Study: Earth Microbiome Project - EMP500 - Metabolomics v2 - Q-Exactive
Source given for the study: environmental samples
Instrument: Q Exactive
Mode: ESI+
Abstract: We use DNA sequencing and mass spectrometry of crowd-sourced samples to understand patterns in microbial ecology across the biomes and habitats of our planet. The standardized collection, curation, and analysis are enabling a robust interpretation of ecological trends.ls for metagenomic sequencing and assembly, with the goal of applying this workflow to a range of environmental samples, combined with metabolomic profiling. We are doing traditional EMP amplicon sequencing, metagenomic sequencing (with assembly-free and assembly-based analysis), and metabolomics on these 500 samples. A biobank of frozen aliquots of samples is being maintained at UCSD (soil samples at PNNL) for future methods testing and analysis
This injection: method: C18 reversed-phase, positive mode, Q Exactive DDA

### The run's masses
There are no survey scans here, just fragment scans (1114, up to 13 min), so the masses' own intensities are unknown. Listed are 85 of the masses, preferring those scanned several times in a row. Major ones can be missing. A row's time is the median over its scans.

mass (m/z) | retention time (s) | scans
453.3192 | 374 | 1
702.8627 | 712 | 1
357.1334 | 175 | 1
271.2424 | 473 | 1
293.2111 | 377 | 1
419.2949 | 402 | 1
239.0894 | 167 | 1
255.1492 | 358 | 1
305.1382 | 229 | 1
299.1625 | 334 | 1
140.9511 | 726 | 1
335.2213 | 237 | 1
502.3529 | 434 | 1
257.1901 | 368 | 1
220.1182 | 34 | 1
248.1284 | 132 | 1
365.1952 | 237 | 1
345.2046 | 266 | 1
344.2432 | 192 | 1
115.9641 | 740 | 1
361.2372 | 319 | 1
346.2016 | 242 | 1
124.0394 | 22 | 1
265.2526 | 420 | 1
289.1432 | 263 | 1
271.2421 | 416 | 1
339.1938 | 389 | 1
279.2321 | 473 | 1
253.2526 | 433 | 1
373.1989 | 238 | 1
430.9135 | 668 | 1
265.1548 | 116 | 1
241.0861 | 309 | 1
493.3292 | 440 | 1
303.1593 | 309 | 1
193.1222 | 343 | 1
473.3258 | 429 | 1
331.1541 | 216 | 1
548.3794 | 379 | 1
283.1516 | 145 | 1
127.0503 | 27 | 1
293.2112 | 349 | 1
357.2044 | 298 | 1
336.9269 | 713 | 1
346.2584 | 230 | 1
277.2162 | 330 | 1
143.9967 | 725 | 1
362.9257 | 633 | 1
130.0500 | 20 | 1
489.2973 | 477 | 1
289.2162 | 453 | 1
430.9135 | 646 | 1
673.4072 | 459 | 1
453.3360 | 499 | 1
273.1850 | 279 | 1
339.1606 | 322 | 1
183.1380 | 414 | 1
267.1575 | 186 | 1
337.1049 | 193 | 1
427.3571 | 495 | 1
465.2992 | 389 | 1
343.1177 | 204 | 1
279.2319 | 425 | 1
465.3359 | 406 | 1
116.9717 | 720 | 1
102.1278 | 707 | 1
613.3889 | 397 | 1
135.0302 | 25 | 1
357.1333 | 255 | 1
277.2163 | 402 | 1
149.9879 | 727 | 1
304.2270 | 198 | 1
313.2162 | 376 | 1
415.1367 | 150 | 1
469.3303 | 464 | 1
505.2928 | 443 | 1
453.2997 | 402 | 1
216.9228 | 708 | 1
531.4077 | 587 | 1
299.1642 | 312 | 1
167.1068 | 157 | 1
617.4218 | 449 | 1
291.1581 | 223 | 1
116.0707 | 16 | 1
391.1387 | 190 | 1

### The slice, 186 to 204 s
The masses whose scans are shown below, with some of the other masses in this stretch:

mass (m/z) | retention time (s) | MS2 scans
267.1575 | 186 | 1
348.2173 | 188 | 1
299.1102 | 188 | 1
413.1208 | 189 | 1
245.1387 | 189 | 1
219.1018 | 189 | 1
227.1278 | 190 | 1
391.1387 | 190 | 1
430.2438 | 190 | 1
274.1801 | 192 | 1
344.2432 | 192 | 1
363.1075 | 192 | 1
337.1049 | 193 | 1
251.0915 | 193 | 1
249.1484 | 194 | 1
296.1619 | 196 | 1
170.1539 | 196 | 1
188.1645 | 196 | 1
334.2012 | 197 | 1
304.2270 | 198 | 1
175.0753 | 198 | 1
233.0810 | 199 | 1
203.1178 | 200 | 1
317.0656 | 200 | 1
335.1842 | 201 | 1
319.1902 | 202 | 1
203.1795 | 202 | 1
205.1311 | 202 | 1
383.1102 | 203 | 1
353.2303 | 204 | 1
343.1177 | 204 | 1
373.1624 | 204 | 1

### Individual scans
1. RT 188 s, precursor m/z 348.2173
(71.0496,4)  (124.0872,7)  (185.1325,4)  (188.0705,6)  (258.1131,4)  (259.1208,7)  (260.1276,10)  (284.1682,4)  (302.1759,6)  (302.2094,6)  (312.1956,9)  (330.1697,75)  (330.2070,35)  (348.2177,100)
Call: Tentative composition C20H30NO4+.

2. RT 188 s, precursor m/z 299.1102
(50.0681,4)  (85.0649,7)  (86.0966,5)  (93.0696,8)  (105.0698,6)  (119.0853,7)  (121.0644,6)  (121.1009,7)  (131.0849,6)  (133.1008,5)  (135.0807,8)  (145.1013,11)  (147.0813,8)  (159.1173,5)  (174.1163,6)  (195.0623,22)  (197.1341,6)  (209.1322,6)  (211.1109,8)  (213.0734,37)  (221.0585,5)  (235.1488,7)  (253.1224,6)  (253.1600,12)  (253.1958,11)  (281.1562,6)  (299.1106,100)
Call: By mass alone: 135.0807 C9H11O+, 121.0644 C8H9O+, 119.0853 C9H11+, 105.0698 C8H9+, 93.0696 C7H9+, 86.0966 C5H12N+, 85.0649 C5H9O+. No confident formula. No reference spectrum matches.

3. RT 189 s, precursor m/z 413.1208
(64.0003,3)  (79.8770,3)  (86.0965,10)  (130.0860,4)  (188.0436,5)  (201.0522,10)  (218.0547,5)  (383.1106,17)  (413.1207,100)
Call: Losses from the precursor: CH2O to 383.1106. By mass alone: 130.0860 C6H12NO2+, 86.0965 C5H12N+. No confident formula. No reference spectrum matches.

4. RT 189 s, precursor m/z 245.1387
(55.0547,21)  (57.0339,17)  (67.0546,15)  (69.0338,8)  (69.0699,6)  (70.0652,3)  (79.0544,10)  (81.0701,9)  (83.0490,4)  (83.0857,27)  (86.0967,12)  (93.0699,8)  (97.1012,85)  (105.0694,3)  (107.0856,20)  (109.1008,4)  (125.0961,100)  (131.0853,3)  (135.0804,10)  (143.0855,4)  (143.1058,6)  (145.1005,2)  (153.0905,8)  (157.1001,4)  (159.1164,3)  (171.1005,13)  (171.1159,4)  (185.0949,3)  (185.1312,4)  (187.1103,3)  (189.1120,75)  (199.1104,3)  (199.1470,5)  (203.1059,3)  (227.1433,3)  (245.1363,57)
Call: Losses from the precursor: C6H10O5 to 83.0857. By mass alone: 125.0961 C8H13O+, 107.0856 C8H11+, 97.1012 C7H13+, 93.0699 C7H9+, 86.0967 C5H12N+, 83.0857 C6H11+, 81.0701 C6H9+, 79.0544 C6H7+, 69.0699 C5H9+, 69.0338 C4H5O+, 67.0546 C5H7+, 57.0339 C3H5O+, 55.0547 C4H7+. No confident formula. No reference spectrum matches.

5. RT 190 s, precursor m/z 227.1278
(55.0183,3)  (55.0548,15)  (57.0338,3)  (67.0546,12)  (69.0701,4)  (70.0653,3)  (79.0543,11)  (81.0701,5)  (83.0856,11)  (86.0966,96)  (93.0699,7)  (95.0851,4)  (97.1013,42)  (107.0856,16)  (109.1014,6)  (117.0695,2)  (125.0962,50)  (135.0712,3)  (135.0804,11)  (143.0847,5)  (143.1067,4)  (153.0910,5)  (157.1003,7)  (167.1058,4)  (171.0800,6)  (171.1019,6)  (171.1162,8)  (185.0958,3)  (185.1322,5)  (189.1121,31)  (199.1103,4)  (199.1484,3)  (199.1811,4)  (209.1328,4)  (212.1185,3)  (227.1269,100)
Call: By mass alone: 171.1019 C9H15O3+, 135.0804 C9H11O+, 125.0962 C8H13O+, 109.1014 C8H13+, 107.0856 C8H11+, 97.1013 C7H13+, 93.0699 C7H9+, 86.0966 C5H12N+, 83.0856 C6H11+, 81.0701 C6H9+, 79.0543 C6H7+, 67.0546 C5H7+. No confident formula. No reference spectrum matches.

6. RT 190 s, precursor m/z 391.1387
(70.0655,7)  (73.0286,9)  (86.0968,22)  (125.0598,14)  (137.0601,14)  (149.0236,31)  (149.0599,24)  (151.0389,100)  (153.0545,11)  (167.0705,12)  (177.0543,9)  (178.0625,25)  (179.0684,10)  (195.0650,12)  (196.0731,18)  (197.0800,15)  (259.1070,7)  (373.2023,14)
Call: By mass alone: 167.0705 C9H11O3+, 153.0545 C8H9O3+, 137.0601 C8H9O2+, 125.0598 C7H9O2+, 86.0968 C5H12N+, 73.0286 C3H5O2+, 70.0655 C4H8N+. No confident formula. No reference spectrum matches.

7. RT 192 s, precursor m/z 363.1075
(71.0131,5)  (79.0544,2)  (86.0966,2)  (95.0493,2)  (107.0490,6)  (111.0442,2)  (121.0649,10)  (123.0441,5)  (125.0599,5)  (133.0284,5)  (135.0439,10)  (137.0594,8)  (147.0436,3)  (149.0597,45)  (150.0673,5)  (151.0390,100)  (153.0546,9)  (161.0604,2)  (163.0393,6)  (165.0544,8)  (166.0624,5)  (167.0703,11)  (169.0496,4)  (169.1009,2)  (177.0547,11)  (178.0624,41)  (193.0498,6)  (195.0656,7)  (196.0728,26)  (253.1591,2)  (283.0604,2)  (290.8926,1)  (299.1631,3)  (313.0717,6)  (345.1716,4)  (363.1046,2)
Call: C18H19O8+; most likely C18H18O8 as [M+H]+. No structure assigned.
Assigned peaks: 363.1046 C18H19O8+ precursor | 313.0717 C17H13O6+ | 196.0728 C10H12O4+• | 195.0656 C10H11O4+ | 193.0498 C10H9O4+ | 178.0624 C10H10O3+• | 177.0547 C10H9O3+ | 169.0496 C8H9O4+ | 167.0703 C9H11O3+ | 165.0544 C9H9O3+ | 163.0393 C9H7O3+ | 153.0546 C8H9O3+ | 151.0390 C8H7O3+ | 149.0597 C9H9O2+ | 137.0594 C8H9O2+ | 135.0439 C8H7O2+ | 133.0284 C8H5O2+ | 125.0599 C7H9O2+ | 123.0441 C7H7O2+ | 121.0649 C8H9O+ | 107.0490 C7H7O+ | 71.0131 C3H3O2+
Possible structures for C18H18O8 [M+H]+ (probability): COc1cc(C(=O)C(CO)Oc2ccc(C(=O)O)cc2OC)ccc1O (in silico) 0.18 | none of these 0.82

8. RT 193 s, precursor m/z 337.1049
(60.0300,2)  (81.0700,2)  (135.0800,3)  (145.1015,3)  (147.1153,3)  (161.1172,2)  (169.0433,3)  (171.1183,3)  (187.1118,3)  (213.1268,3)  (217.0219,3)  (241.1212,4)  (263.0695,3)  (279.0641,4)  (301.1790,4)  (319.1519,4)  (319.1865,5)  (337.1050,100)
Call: Tentative composition C15H22KO6+. This ion alone may not settle the call.

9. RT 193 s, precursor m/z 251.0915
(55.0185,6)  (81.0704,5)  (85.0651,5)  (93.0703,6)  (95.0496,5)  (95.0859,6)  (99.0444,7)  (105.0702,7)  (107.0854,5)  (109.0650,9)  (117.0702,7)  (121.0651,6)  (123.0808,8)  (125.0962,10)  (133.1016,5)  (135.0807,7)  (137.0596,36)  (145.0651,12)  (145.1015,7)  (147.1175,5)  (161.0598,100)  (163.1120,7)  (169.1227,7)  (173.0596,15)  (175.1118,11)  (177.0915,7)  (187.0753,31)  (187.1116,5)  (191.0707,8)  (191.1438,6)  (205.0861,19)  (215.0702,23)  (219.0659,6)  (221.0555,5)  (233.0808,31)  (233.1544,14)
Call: C13H15O5+; most likely C13H14O5 as [M+H]+. No structure assigned.
Assigned peaks: 233.0808 C13H13O4+ | 219.0659 C12H11O4+ | 215.0702 C13H11O3+ | 205.0861 C12H13O3+ | 191.0707 C11H11O3+ | 187.0753 C12H11O2+ | 177.0915 C11H13O2+ | 173.0596 C11H9O2+ | 163.1120 C11H15O+ | 161.0598 C10H9O2+ | 145.0651 C10H9O+ | 137.0596 C8H9O2+ | 135.0807 C9H11O+ | 123.0808 C8H11O+ | 121.0651 C8H9O+ | 117.0702 C9H9+ | 109.0650 C7H9O+ | 107.0854 C8H11+ | 105.0702 C8H9+ | 99.0444 C5H7O2+ | 95.0859 C7H11+ | 95.0496 C6H7O+ | 93.0703 C7H9+ | 85.0651 C5H9O+ | 81.0704 C6H9+ | 55.0185 C3H3O+
Possible structures for C13H14O5 [M+H]+ (probability): Citrinin, CC1=C2C(=COC(C)C2C)C(=O)C(C(=O)O)=C1O 0.37 | COc1cc(C2OCC3C(=O)OCC32)ccc1O 0.04 | none of these 0.59

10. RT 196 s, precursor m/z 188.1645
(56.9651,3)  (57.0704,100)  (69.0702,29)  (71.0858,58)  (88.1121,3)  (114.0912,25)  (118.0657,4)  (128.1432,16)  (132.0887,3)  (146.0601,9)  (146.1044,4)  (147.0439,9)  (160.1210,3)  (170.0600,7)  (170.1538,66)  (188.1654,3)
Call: C10H22NO2+; most likely C10H21NO2 as [M+H]+. No structure assigned.
Assigned peaks: 188.1654 C10H22NO2+ precursor | 170.1538 C10H20NO+ | 128.1432 C8H18N+ | 114.0912 C6H12NO+ | 71.0858 C5H11+ | 69.0702 C5H9+ | 57.0704 C4H9+

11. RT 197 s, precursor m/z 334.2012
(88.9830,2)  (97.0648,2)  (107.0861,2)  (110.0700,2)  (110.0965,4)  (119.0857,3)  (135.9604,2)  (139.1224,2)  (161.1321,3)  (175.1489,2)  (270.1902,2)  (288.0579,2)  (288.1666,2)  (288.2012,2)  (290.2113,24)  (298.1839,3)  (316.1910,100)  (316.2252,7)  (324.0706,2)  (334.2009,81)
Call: C19H28NO4+; most likely C19H27NO4 as [M+H]+. No structure assigned.
Assigned peaks: 334.2009 C19H28NO4+ precursor | 316.1910 C19H26NO3+ | 290.2113 C18H28NO2+
Possible structures for C19H27NO4 [M+H]+ (probability): Drotebanol, COc1ccc2c(c1OC)C13CCN(C)C(C2)C1(O)CCC(O)C3 0.38 | none of these 0.62

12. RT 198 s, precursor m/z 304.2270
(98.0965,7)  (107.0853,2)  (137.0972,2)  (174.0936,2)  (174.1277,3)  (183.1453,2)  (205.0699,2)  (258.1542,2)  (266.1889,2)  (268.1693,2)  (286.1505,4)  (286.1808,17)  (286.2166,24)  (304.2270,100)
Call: Tentative composition C19H30NO2+.
Assigned peaks: 304.2270 C19H30NO2+ precursor | 286.2166 C19H28NO+ | 174.1277 C12H16N+ | 107.0853 C8H11+ | 98.0965 C6H12N+

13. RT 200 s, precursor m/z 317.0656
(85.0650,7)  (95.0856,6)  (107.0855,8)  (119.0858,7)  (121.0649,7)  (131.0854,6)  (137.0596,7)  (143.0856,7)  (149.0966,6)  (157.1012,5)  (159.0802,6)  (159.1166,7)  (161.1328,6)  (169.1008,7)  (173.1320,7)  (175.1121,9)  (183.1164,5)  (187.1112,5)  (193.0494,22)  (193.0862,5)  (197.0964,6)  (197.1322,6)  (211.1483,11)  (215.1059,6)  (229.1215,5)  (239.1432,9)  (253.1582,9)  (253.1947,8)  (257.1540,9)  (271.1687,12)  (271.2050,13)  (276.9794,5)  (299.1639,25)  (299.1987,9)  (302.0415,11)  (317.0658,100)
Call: Tentative composition C16H13O7+.

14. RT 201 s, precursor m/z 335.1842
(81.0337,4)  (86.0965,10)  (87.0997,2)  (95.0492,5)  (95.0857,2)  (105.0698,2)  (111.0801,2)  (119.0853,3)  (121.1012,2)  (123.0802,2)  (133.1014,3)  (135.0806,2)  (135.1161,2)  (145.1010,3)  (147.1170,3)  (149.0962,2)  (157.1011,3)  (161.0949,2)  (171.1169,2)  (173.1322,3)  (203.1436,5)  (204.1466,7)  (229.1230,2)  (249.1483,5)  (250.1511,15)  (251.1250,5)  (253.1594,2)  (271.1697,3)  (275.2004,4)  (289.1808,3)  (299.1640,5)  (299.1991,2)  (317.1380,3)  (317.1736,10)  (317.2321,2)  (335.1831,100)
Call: Losses from the precursor: H2O to 317.1736, 2 H2O to 299.1640. By mass alone: 149.0962 C10H13O+, 135.0806 C9H11O+, 123.0802 C8H11O+, 119.0853 C9H11+, 111.0801 C7H11O+, 105.0698 C8H9+, 95.0857 C7H11+, 95.0492 C6H7O+, 86.0965 C5H12N+, 81.0337 C5H5O+. No confident formula. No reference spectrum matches.

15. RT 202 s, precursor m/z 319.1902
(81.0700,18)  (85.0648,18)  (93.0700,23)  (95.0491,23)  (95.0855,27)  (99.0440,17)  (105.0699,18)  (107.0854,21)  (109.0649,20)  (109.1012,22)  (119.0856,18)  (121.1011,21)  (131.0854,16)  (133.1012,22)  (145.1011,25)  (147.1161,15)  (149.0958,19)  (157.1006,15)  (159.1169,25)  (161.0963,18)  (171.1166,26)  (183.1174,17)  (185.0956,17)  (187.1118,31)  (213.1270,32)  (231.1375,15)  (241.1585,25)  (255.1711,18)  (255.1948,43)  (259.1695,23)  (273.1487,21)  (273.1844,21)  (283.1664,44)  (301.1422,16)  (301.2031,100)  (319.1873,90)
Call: Tentative composition C19H27O4+.
Assigned peaks: 319.1873 C19H27O4+ precursor | 273.1844 C18H25O2+ | 273.1487 C17H21O3+ | 259.1695 C17H23O2+ | 241.1585 C17H21O+ | 231.1375 C15H19O2+ | 213.1270 C15H17O+ | 187.1118 C13H15O+ | 185.0956 C13H13O+ | 183.1174 C14H15+ | 161.0963 C11H13O+ | 149.0958 C10H13O+ | 119.0856 C9H11+ | 109.1012 C8H13+ | 109.0649 C7H9O+ | 107.0854 C8H11+ | 105.0699 C8H9+ | 99.0440 C5H7O2+ | 95.0855 C7H11+ | 95.0491 C6H7O+ | 93.0700 C7H9+ | 85.0648 C5H9O+ | 81.0700 C6H9+

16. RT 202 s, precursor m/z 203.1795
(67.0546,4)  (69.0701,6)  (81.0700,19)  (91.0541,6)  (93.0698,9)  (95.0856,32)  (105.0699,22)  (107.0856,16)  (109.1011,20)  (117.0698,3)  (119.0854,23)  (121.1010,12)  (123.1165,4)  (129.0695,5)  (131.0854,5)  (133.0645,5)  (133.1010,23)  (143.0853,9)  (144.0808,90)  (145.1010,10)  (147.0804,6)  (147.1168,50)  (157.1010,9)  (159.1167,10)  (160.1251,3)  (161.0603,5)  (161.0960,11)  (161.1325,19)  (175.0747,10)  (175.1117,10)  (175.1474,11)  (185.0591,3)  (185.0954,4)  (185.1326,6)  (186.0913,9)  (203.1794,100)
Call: The ion is C15H23+.
Assigned peaks: 203.1794 C15H23+ precursor | 175.1474 C13H19+ | 161.1325 C12H17+ | 123.1165 C9H15+ | 119.0854 C9H11+ | 109.1011 C8H13+ | 107.0856 C8H11+ | 105.0699 C8H9+ | 95.0856 C7H11+ | 93.0698 C7H9+ | 91.0541 C7H7+ | 81.0700 C6H9+ | 69.0701 C5H9+ | 67.0546 C5H7+

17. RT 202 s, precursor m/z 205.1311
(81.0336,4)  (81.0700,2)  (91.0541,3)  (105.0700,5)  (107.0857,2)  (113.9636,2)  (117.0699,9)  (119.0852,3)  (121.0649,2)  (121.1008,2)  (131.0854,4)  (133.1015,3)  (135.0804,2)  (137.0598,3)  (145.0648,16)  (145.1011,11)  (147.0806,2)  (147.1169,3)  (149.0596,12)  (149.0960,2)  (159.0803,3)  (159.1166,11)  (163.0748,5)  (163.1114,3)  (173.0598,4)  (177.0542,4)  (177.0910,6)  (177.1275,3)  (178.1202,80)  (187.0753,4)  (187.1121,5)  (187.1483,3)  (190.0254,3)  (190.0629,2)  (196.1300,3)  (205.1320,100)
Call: Tentative composition C10H18N2NaO+.
Assigned peaks: 205.1320 C10H18N2NaO+ precursor | 178.1202 C9H17NNaO+ | 117.0699 C9H9+ | 105.0700 C8H9+ | 81.0336 C5H5O+

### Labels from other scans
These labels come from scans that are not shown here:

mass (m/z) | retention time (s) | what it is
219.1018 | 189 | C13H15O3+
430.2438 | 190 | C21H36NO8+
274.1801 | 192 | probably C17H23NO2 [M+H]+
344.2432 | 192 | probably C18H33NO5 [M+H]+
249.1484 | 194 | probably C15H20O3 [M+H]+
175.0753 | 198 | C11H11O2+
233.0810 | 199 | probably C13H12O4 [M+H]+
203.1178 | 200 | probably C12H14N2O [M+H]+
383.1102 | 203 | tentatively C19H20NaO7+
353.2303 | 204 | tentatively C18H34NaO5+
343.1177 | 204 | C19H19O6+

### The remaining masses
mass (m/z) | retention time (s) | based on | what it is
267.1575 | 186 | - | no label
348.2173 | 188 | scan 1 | tentatively C20H30NO4+
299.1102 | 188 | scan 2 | no label
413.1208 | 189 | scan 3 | no label
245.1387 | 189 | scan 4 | no label
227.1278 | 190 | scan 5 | no label
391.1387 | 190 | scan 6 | no label
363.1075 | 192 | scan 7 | probably C18H18O8 [M+H]+
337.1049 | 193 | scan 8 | tentatively C15H22KO6+
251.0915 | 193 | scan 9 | probably C13H14O5 [M+H]+
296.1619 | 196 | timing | probably [M+Na]+ of the molecule that gives 274.1801 (C17H23NO2)
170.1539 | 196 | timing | probably [M+H-H2O]+ of the molecule that gives 188.1645 (C10H21NO2)
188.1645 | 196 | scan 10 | probably C10H21NO2 [M+H]+
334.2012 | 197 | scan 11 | probably C19H27NO4 [M+H]+
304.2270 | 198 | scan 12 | tentatively C19H30NO2+
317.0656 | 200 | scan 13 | tentatively C16H13O7+
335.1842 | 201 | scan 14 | no label
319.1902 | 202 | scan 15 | tentatively C19H27O4+
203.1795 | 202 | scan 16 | C15H23+
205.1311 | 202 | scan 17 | tentatively C10H18N2NaO+
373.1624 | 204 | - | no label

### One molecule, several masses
- At 192 s, 2 masses probably come from one molecule, C17H23NO2: 274.1801 [M+H]+ and 296.1619 [M+Na]+.
- At 196 s, 2 masses probably come from one molecule, C10H21NO2: 188.1645 [M+H]+ and 170.1539 [M+H-H2O]+.